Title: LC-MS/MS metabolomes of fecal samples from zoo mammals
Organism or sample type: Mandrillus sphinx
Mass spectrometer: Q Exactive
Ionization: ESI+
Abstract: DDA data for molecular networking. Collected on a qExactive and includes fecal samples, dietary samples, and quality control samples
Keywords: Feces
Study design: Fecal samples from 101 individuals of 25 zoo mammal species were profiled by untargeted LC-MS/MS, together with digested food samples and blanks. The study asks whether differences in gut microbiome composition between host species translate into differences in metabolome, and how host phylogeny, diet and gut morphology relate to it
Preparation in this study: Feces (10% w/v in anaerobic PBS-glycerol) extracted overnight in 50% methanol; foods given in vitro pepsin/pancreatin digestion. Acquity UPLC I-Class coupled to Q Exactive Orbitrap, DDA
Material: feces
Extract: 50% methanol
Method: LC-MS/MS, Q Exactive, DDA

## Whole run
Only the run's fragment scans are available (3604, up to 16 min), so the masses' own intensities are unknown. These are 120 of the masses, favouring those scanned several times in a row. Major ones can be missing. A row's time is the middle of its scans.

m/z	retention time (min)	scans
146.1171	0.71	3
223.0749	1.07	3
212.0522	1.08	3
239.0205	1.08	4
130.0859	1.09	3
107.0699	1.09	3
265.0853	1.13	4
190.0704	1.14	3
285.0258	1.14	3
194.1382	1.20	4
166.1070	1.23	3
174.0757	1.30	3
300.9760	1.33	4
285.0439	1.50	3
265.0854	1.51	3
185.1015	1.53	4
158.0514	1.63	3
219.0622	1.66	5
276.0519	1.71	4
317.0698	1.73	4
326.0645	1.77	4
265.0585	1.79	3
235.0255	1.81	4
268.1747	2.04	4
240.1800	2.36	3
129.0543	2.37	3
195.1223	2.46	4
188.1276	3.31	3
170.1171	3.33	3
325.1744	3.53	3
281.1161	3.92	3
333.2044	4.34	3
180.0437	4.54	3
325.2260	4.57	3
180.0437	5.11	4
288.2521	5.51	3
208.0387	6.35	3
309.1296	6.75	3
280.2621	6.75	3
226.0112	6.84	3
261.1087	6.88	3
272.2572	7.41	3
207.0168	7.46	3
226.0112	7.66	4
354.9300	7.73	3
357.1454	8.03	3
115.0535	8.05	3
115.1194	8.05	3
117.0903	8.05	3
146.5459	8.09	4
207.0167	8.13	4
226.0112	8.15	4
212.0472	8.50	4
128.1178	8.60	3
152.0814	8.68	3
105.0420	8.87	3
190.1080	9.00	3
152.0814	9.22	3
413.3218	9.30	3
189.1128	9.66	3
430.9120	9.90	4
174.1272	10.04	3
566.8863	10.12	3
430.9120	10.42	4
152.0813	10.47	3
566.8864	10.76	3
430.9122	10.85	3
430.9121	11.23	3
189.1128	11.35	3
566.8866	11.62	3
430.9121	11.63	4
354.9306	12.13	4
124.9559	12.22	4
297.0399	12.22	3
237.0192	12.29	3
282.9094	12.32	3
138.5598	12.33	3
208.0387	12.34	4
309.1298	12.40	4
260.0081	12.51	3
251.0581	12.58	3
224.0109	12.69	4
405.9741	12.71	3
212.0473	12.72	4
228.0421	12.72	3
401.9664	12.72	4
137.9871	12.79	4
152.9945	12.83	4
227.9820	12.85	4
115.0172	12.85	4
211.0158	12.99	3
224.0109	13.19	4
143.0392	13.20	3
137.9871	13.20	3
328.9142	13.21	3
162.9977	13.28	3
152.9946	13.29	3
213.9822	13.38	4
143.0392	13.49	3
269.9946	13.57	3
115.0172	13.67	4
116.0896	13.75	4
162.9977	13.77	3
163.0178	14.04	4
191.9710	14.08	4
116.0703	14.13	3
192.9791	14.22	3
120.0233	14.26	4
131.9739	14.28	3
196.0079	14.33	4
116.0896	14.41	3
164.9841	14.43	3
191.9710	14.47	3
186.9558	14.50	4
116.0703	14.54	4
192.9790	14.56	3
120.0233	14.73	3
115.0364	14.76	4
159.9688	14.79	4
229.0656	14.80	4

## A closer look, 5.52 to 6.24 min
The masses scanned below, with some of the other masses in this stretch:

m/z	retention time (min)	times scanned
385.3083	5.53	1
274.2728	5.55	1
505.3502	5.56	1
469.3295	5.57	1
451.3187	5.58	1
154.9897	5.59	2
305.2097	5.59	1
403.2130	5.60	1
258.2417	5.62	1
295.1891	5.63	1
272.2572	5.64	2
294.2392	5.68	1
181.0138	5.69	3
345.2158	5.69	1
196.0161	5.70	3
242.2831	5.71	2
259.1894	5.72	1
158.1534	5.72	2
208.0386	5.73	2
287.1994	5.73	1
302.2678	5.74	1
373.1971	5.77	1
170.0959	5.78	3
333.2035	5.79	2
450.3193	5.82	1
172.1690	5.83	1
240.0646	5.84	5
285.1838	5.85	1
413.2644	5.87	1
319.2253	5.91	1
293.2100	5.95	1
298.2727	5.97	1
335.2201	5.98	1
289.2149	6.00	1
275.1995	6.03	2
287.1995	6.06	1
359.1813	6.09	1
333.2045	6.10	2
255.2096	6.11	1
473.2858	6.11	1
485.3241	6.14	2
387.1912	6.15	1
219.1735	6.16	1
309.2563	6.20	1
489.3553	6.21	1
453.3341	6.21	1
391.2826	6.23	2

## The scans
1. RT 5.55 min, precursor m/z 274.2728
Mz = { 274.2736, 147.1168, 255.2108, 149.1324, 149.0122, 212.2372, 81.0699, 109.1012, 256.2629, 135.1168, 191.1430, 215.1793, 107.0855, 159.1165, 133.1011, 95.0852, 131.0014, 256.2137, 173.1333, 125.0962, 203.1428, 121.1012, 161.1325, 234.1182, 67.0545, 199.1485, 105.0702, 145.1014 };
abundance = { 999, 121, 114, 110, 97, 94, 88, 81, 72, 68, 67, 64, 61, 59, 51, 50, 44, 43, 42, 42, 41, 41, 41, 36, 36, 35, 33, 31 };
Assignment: Peaks explained: 212.2372 C14H30N+, 149.1324 C11H17+. Best ion formula, uncertain: C16H36NO2+.

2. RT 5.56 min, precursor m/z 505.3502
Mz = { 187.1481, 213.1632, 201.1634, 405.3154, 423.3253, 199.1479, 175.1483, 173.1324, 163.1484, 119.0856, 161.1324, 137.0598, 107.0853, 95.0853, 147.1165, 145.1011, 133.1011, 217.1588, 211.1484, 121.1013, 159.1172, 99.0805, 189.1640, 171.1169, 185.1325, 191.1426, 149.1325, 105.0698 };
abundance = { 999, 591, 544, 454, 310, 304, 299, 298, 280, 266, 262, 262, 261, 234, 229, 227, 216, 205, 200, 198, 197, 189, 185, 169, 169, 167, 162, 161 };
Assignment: C30H49O6+; most likely C30H48O6 as [M+H]+. No structure assigned. Likely class: Prenol lipids.
Ranked candidates for C30H48O6 [M+H]+: Myrianthic acid, CC1CCC2(C(=O)O)CCC3(C)C(=CCC4C5(C)CC(O)C(O)C(C)(CO)C5CCC43C)C2C1(C)O, p=0.15; Arjungenin, CC1(C)CCC2(C(=O)O)CCC3(C)C(=CCC4C5(C)CC(O)C(O)C(C)(CO)C5CCC43C)C2C1O, p=0.10; 1,2,3,19-Tetrahydroxyurs-12-en-28-oic acid, CC1CCC2(C(=O)O)CCC3(C)C(=CCC4C5(C)C(O)C(O)C(O)C(C)(C)C5CCC43C)C2C1(C)O, p=0.04; none of these, p=0.71

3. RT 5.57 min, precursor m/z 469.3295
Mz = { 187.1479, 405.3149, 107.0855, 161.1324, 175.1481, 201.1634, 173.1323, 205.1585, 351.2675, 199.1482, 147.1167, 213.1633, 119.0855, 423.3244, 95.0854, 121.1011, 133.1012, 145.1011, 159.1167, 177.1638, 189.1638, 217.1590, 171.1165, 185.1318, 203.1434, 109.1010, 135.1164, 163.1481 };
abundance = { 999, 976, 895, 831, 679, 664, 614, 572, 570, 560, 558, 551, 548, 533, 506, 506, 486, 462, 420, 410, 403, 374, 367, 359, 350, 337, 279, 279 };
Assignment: Assigned product ions: 405.3149 C29H41O+, 187.1479 C14H19+. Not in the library, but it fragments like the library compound (C=C(C)C1CCC2(C(=O)O)CCC3(C)C(CCC4C5(C)CCC(=O)C(C)(C)C5C(O)CC43C)C12) offset by -2.0157 = -H2. That gives C30H44O4 ([M+H]+). Likely change: two fewer hydrogens (one more ring or double bond). The link is tentative.

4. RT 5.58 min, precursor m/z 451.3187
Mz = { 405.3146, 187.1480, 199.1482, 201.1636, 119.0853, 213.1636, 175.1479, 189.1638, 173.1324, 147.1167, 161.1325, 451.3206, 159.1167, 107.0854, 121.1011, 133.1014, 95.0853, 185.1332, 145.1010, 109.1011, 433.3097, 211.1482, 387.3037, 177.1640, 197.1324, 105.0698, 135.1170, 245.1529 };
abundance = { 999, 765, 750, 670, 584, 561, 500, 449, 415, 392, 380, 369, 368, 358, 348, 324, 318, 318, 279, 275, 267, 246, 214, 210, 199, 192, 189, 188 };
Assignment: Comes out with scan 3, and the two masses fit one molecule, C30H44O4, as [M+H]+ there and [M+H-H2O]+ here. That would make the ion C30H43O3+.

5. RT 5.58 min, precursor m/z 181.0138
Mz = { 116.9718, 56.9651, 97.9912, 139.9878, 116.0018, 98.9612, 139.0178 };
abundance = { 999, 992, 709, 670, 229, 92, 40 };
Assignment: Reads as inorganic or metal-containing ion.

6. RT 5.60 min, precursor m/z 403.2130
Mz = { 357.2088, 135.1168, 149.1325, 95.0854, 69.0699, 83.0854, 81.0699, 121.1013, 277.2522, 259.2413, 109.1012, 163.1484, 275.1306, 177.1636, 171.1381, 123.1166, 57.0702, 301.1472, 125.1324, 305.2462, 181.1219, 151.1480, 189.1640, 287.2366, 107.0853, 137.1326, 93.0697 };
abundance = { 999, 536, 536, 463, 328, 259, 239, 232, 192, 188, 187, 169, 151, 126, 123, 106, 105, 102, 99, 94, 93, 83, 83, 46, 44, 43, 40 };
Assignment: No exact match. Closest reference: Imbricatolic Acid, C=C1CCC2C(C)(C(=O)O)CCCC2(C)C1CCC(C)CCO ([M+H]+ 323.2581), shifted by +79.9568 (+O3S). Likely C20H34O6S, observed as [M+H]+. Treat the relationship as a lead only.

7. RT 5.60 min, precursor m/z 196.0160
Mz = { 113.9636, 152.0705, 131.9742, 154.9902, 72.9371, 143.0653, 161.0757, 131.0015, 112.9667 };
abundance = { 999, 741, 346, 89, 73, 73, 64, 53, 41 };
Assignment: Likely iron adduct ion: FeC6H10N3O+.

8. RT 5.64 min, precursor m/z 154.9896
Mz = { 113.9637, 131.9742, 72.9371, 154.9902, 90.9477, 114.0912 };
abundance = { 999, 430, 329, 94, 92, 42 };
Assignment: Reads as inorganic or metal-containing ion.

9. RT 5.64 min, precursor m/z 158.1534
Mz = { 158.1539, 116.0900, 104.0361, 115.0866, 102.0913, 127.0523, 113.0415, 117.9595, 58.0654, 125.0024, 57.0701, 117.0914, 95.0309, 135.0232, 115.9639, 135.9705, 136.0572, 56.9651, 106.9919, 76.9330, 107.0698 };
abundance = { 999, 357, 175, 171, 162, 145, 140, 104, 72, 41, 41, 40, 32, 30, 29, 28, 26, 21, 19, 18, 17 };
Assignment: Best ion formula, uncertain: C9H20NO+.

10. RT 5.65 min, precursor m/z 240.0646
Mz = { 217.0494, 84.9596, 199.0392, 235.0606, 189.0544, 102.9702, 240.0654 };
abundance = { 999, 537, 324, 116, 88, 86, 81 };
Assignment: Likely calcium adduct ion: CaC8H14N3O3+.

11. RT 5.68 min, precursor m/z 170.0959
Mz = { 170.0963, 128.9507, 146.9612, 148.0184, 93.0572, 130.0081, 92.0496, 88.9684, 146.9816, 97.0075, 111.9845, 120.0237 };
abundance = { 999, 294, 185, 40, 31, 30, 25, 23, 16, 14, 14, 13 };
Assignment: Best ion formula, uncertain: C12H12N+.

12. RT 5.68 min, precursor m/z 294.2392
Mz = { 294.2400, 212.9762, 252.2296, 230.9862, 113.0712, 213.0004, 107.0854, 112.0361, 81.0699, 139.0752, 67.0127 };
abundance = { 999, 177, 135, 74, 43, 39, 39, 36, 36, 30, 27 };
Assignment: Composition C16H33NNaO2+; not identified further. This ion alone may not settle the call.

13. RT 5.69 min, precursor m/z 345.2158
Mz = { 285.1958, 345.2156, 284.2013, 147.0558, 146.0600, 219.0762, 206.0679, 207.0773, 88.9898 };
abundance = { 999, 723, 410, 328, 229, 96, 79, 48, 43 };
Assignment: C20H29N2O3+; most likely C20H28N2O3 as [M+H]+. No structure assigned. This scan alone may not settle the call.

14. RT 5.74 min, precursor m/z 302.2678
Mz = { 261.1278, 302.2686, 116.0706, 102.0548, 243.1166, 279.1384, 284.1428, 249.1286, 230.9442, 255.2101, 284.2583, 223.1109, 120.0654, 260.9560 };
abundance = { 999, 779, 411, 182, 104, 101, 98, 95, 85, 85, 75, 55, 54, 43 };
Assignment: Composition C17H36NO3+; not identified further.

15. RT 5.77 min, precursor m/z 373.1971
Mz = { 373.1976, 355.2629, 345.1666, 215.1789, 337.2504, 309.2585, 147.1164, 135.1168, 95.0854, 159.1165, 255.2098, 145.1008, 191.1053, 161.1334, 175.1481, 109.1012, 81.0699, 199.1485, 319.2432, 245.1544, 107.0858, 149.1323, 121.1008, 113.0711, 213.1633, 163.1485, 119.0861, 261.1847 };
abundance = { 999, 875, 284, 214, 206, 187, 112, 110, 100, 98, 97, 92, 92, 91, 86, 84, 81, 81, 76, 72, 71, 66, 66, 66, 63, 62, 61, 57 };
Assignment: Composition C20H30NaO5+; not identified further. This ion alone may not settle the call.

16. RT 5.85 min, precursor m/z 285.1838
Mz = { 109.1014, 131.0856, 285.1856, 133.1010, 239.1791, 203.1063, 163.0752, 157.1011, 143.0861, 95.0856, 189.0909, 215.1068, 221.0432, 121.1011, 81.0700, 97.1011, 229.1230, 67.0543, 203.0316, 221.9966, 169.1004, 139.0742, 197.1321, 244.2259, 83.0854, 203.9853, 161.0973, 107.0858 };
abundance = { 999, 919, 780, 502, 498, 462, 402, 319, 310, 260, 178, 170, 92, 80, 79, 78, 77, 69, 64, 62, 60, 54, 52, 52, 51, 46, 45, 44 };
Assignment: Fragments: 133.1010 C10H13+, 131.0856 C10H11+, 109.1014 C8H13+. Composition C19H25O2+; not identified further.

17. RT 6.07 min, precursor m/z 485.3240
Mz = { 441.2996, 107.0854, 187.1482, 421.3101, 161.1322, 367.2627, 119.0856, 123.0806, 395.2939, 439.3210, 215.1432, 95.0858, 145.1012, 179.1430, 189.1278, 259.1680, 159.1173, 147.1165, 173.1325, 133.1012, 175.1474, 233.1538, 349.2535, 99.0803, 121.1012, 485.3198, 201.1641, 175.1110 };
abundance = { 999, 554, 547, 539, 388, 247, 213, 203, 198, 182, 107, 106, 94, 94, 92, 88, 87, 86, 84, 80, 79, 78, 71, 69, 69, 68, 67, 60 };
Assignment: Composition C30H45O5+; not identified further.

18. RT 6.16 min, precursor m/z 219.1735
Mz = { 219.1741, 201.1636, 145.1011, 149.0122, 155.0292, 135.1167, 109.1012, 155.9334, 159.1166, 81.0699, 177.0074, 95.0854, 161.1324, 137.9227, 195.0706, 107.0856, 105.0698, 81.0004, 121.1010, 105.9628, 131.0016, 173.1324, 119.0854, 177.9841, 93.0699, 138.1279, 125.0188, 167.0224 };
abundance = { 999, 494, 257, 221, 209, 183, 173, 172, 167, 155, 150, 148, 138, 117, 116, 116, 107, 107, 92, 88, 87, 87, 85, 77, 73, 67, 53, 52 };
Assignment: Composition C15H23O+; not identified further.

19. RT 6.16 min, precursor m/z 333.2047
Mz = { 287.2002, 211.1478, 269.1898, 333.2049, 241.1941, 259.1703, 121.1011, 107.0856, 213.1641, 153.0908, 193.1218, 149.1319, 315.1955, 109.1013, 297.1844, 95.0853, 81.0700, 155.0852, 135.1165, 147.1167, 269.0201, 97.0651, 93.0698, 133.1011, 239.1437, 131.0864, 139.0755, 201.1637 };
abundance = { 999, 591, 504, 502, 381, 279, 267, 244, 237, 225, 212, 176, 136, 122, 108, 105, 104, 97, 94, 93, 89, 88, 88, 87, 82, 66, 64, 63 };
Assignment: C20H29O4+; most likely C20H28O4 as [M+H]+. No structure assigned.

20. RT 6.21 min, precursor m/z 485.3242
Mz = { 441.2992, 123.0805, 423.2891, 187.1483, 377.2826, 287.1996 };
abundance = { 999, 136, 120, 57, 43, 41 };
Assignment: Composition C30H45O5+; not identified further.

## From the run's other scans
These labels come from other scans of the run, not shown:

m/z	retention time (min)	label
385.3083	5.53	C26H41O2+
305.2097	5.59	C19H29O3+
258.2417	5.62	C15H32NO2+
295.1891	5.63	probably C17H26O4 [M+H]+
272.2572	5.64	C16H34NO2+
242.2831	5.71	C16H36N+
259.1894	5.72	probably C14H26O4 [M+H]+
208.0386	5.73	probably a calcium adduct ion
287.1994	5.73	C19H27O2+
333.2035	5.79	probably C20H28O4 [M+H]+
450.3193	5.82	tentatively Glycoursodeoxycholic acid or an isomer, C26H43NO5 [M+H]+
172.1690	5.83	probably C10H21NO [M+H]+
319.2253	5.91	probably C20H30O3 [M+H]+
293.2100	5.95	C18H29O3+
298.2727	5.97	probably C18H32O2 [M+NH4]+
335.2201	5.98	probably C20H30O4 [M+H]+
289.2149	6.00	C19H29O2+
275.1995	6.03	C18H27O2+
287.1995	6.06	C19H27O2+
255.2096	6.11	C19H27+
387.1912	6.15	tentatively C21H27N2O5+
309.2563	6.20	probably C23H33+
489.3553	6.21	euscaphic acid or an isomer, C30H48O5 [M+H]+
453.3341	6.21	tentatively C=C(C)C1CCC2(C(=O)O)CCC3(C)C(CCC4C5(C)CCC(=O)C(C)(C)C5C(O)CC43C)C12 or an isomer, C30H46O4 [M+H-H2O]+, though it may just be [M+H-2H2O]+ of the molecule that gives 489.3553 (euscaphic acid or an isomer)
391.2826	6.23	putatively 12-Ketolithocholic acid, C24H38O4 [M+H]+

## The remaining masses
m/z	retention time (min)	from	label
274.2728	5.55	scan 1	tentatively C16H36NO2+
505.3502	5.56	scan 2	probably C30H48O6 [M+H]+
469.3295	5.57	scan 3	probably C30H44O4 [M+H]+
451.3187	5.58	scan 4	C30H43O3+
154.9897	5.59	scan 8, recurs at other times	probably an inorganic or metal-containing ion (perhaps background, or a peak's tail)
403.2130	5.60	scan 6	probably C20H34O6S [M+H]+
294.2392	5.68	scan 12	probably C16H33NNaO2+
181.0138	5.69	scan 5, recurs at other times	probably an inorganic or metal-containing ion (perhaps background, or a peak's tail)
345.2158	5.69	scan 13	probably C20H28N2O3 [M+H]+
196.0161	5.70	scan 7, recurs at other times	probably an iron adduct ion (perhaps background, or a peak's tail)
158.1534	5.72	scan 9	tentatively C9H20NO+
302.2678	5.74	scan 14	probably C17H36NO3+
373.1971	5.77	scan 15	probably C20H30NaO5+
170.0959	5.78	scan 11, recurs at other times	tentatively C12H12N+ (perhaps background, or a peak's tail)
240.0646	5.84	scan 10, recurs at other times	probably a calcium adduct ion (perhaps background, or a peak's tail)
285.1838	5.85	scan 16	C19H25O2+
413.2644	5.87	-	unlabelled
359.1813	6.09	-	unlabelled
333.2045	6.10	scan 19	probably C20H28O4 [M+H]+
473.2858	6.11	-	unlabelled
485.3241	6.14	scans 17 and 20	C30H45O5+
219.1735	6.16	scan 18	C15H23O+